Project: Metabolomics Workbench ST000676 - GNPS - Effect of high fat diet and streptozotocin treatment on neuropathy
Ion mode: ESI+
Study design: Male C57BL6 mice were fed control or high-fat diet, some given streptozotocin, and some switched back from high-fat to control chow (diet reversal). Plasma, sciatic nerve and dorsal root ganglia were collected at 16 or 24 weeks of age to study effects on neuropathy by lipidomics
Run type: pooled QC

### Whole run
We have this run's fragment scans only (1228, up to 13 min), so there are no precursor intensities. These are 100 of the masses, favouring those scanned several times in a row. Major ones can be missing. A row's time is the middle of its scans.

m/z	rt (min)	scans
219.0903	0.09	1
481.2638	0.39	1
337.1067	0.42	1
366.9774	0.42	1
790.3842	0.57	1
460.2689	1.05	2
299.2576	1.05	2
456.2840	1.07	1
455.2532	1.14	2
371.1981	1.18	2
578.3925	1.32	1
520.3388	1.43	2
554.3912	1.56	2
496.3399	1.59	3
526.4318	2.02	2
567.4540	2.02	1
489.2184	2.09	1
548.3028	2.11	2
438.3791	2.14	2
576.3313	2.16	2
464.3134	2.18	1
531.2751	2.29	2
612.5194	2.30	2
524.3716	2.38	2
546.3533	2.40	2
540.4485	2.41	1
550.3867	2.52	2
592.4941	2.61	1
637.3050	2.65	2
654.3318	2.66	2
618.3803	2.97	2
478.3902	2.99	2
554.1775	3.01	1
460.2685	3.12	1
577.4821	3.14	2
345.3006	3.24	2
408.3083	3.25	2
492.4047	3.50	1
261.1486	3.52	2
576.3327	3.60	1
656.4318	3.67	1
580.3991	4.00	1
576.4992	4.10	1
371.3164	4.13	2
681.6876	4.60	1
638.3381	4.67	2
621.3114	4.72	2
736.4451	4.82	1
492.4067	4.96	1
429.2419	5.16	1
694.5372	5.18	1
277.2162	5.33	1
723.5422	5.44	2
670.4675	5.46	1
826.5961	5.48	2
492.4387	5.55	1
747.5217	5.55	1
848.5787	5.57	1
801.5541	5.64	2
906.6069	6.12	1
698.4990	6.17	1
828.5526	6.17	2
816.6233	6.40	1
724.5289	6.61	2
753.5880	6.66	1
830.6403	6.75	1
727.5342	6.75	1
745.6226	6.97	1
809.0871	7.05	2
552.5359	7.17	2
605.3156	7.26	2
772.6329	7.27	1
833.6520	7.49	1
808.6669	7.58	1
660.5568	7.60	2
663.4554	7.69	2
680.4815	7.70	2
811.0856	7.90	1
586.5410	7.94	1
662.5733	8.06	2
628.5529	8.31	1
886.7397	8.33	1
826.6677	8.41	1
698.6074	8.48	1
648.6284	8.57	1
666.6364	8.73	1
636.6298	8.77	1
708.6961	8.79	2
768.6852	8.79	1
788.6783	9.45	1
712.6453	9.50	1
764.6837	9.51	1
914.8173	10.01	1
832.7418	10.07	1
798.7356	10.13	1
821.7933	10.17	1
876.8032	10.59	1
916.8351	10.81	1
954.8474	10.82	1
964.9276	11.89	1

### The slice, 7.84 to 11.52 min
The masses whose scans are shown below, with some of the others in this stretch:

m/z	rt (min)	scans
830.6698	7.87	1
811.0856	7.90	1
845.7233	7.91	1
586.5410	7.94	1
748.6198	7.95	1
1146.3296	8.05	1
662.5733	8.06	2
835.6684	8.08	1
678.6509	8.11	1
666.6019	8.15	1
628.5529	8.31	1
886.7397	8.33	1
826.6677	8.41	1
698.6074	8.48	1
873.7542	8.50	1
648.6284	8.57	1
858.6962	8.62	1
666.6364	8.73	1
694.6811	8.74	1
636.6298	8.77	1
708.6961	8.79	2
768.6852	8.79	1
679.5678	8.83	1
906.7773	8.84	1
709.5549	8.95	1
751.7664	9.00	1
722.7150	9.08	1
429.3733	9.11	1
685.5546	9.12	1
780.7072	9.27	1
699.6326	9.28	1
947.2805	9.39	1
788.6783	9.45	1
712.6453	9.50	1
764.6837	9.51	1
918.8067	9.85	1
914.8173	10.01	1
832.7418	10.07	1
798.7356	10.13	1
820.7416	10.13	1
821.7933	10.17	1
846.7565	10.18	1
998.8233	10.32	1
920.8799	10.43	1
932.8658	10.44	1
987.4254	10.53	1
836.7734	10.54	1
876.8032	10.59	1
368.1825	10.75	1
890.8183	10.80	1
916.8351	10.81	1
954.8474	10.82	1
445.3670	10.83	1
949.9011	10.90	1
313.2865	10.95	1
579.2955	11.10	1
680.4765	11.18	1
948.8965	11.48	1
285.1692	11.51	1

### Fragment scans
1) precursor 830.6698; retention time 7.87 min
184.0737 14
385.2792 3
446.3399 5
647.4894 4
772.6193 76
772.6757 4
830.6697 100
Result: Tentatively the lipid PC 39:1 (C47H92NO8P, [M+H]+). A better scan would help confirm this. Estimated probability 0.54.
Annotated peaks: 184.0737 C5H15NO4P+; 772.6193 C44H87NO7P+ loss of C3H6O; 830.6697 C47H93NO8P+ (precursor)

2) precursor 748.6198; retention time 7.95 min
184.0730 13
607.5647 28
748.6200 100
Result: Tentatively the lipid PC O-34:0 (C42H86NO7P, [M+H]+). Estimated probability 0.58.
Annotated peaks: 184.0730 C5H15NO4P+; 607.5647 C39H75O4+; 748.6200 C42H87NO7P+ (precursor)

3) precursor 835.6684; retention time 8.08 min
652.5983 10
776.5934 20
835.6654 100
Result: Lipid SM 42:2;O2 (C47H93N2O6P, [M+Na]+); chains and positions are not fixed. Estimated probability 0.95.
Annotated peaks: 776.5934 C44H84NNaO6P+ loss of C3H9N; 835.6654 C47H93N2NaO6P+ (precursor)

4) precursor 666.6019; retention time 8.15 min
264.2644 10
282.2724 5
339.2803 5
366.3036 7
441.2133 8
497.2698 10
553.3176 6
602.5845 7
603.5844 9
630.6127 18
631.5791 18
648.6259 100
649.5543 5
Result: Tentative composition C41H80NO5+. A better scan would help confirm this.

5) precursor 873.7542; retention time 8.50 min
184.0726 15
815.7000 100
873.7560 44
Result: Tentative composition C50H101N2O9+. Another ion of the same compound would help confirm this. Estimated probability 0.67.
Annotated peaks: 815.7000 C48H95O9+ loss of C2H6N2; 873.7560 C50H101N2O9+ (precursor)

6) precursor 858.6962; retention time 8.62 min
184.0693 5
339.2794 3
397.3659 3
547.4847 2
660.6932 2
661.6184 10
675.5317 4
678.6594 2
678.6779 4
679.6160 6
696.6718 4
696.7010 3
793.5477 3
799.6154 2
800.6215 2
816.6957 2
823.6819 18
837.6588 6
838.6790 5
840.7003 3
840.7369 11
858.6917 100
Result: C49H97NO8P+; most likely C49H96NO8P as [M+H]+. No structure assigned. A better scan would help confirm this. Estimated probability 0.86.
Annotated peaks: 397.3659 C25H49O3+; 547.4847 C32H68O4P+; 661.6184 C46H79NO+•; 675.5317 C38H76O7P+; 678.6779 C44H88NO3+; 679.6160 C43H84O3P+; 696.7010 C48H90NO+; 800.6215 C45H87NO8P+ loss of C4H10; 823.6819 C49H94NO6P+•; 858.6917 C49H97NO8P+ (precursor)

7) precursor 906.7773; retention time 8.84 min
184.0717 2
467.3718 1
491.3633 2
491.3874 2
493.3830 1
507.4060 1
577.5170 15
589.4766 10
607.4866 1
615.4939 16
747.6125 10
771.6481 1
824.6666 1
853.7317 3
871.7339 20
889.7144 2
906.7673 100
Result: Tentative composition C55H104NO8+. The call may need more than this one scan.

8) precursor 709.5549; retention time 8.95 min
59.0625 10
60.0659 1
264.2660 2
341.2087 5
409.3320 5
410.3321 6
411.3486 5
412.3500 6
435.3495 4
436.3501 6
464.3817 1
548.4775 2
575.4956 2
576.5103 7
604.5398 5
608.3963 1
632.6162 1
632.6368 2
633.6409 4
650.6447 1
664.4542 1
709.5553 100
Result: Tentative composition C47H74NaO3+. Another ion of the same compound would help confirm this.

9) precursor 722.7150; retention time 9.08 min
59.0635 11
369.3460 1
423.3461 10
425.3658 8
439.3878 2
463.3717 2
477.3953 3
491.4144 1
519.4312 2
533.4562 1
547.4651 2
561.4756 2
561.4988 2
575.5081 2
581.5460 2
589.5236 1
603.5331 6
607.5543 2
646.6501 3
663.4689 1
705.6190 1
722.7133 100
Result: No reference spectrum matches. Formula: undetermined.

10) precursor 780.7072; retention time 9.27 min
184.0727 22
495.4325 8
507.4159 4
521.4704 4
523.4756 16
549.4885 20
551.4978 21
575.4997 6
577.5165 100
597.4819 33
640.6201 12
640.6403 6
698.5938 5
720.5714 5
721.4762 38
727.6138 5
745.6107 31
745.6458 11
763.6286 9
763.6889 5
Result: C48H94NO6+; most likely C48H90O6 as [M+NH4]+. No structure assigned. Estimated probability 0.76. Class: Glycerolipids.
Annotated peaks: 523.4756 C33H63O4+; 549.4885 C35H65O4+; 577.5165 C37H69O4+

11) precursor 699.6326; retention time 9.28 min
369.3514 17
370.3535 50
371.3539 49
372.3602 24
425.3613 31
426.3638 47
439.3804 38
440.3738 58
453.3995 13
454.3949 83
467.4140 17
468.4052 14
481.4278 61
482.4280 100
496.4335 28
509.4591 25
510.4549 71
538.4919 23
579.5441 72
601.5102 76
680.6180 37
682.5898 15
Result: Tentative composition C42H84NO6+. What was isolated is the M+1 isotope of that ion.

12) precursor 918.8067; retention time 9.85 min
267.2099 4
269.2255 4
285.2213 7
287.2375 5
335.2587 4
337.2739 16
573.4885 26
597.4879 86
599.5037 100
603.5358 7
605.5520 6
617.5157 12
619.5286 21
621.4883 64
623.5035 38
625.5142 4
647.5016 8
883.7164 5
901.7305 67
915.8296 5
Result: Tentative composition C57H108NO7+.

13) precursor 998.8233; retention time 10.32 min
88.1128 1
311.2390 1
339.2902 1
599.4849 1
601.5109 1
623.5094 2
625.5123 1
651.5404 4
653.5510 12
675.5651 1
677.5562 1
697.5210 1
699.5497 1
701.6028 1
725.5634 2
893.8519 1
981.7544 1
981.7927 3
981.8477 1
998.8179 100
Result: Tentative composition C65H108NO6+. Estimated probability 0.69.
Annotated peaks: 311.2390 C22H31O+; 339.2902 C21H39O3+; 599.4849 C42H63O2+; 653.5510 C43H73O4+; 697.5210 C47H69O4+; 725.5634 C45H75NO6+•; 981.7927 C65H105O6+ loss of NH3; 998.8179 C65H108NO6+ (precursor)

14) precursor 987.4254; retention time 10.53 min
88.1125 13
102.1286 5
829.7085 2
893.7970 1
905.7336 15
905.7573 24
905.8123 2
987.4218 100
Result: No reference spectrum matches. Formula: undetermined. Fragments with one fitting formula: 102.1286 C6H16N+, 88.1125 C5H14N+.

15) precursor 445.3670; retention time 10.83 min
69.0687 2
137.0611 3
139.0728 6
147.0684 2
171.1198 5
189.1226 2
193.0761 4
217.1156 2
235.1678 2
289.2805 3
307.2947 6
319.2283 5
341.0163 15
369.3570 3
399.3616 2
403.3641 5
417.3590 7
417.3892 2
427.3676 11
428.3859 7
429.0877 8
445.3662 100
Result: Tentative composition C29H49O3+. A better scan would help confirm this.

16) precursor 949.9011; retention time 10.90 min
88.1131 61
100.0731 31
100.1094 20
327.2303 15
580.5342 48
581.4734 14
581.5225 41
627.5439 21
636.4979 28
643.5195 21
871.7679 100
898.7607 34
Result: Tentative composition C60H118NO6+. What was isolated is the M+1 isotope of that ion.

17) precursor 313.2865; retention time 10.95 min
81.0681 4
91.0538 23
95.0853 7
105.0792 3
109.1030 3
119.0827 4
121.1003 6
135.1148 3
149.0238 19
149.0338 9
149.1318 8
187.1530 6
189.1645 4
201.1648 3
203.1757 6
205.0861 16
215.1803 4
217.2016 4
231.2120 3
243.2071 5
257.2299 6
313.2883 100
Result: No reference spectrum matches. Formula: undetermined. Fragments with one fitting formula: 149.1318 C11H17+, 95.0853 C7H11+, 91.0538 C7H7+. Possible markers: 91.0538 (benzyl or tropylium).

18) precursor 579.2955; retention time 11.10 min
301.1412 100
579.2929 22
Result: Composition C32H44NaO8+; not identified further. A better scan would help confirm this. Estimated probability 0.97.
Annotated peaks: 301.1412 C16H22NaO4+; 579.2929 C32H44NaO8+ (precursor)

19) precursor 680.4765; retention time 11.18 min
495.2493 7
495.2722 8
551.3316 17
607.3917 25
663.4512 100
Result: [M+NH4]+ of C42H63O4P; probably Tris(2,4-di-tert-butylphenyl)phosphate, CC(C)(C)c1ccc(OP(=O)(Oc2ccc(C(C)(C)C)cc2C(C)(C)C)Oc2ccc(C(C)(C)C)cc2C(C)(C)C)c(C(C)(C)C)c1 or a near isomer. Estimated probability 0.77. Class: Organic phosphoric acids and derivatives.
Annotated peaks: 551.3316 C34H48O4P+; 607.3917 C38H56O4P+ loss of C4H11N; 663.4512 C42H64O4P+ loss of NH3
Candidates for C42H63O4P [M+NH4]+, with the chance of each: Tris(2,4-di-tert-butylphenyl)phosphate, CC(C)(C)c1ccc(OP(=O)(Oc2ccc(C(C)(C)C)cc2C(C)(C)C)Oc2ccc(C(C)(C)C)cc2C(C)(C)C)c(C(C)(C)C)c1 (0.36); tris(3,5-ditert-butylphenyl) phosphate, CC(C)(C)c1cc(OP(=O)(Oc2cc(C(C)(C)C)cc(C(C)(C)C)c2)Oc2cc(C(C)(C)C)cc(C(C)(C)C)c2)cc(C(C)(C)C)c1 (0.04); something else (0.60)

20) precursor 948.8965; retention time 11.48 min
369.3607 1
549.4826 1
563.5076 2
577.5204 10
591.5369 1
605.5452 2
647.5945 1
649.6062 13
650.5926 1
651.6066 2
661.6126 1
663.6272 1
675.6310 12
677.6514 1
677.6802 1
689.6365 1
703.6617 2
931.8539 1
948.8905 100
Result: Composition C60H118NO6+; not identified further. Estimated probability 1.00.
Annotated peaks: 577.5204 C37H69O4+; 591.5369 C38H71O4+; 647.5945 C42H79O4+; 661.6126 C43H81O4+; 663.6272 C43H83O4+; 675.6310 C44H83O4+; 677.6802 C45H89O3+; 703.6617 C46H87O4+; 948.8905 C60H118NO6+ (precursor)

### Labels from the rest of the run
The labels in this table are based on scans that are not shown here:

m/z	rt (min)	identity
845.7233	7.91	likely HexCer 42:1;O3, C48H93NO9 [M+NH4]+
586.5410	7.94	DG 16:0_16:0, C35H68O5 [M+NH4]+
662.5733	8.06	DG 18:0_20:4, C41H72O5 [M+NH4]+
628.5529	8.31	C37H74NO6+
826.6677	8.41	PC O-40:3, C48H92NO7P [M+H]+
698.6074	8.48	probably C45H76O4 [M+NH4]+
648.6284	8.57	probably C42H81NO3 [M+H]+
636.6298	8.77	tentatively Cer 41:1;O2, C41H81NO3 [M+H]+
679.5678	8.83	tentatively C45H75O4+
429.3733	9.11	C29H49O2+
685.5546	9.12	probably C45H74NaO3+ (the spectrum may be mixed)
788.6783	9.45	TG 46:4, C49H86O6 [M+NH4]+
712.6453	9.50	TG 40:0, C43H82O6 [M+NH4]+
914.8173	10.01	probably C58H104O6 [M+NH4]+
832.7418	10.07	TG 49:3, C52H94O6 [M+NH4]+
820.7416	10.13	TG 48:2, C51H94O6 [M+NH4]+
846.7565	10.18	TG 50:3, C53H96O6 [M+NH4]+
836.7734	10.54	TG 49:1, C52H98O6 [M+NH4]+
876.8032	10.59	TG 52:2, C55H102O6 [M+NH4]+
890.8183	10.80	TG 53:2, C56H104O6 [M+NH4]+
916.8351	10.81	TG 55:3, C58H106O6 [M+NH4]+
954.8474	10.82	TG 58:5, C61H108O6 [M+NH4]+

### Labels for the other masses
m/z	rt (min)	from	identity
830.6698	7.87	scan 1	tentatively PC 39:1, C47H92NO8P [M+H]+
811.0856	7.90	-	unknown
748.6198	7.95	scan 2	tentatively PC O-34:0, C42H86NO7P [M+H]+
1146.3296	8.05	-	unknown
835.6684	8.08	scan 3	SM 42:2;O2, C47H93N2O6P [M+Na]+
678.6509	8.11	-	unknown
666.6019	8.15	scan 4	tentatively C41H80NO5+
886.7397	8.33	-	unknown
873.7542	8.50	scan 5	tentatively C50H101N2O9+
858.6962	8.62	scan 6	probably C49H96NO8P [M+H]+
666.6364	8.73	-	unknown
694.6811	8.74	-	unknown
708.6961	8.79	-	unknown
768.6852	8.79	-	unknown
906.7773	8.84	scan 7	tentatively C55H104NO8+
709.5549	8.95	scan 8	tentatively C47H74NaO3+
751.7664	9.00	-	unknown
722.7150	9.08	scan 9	unknown
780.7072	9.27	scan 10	probably C48H90O6 [M+NH4]+
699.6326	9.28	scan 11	perhaps an isotope peak of C42H84NO6+
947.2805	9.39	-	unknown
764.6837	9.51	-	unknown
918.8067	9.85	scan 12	tentatively C57H108NO7+
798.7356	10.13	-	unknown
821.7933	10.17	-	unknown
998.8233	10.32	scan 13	tentatively C65H108NO6+
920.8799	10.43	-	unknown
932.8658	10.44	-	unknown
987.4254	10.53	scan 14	unknown
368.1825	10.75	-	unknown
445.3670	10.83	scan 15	tentatively C29H49O3+
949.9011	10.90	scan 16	perhaps an isotope peak of C60H118NO6+
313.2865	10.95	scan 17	unknown
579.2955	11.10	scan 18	probably C32H44NaO8+
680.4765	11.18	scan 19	likely Tris(2,4-di-tert-butylphenyl)phosphate or an isomer, C42H63O4P [M+NH4]+, usually a lab contaminant
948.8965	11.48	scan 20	C60H118NO6+
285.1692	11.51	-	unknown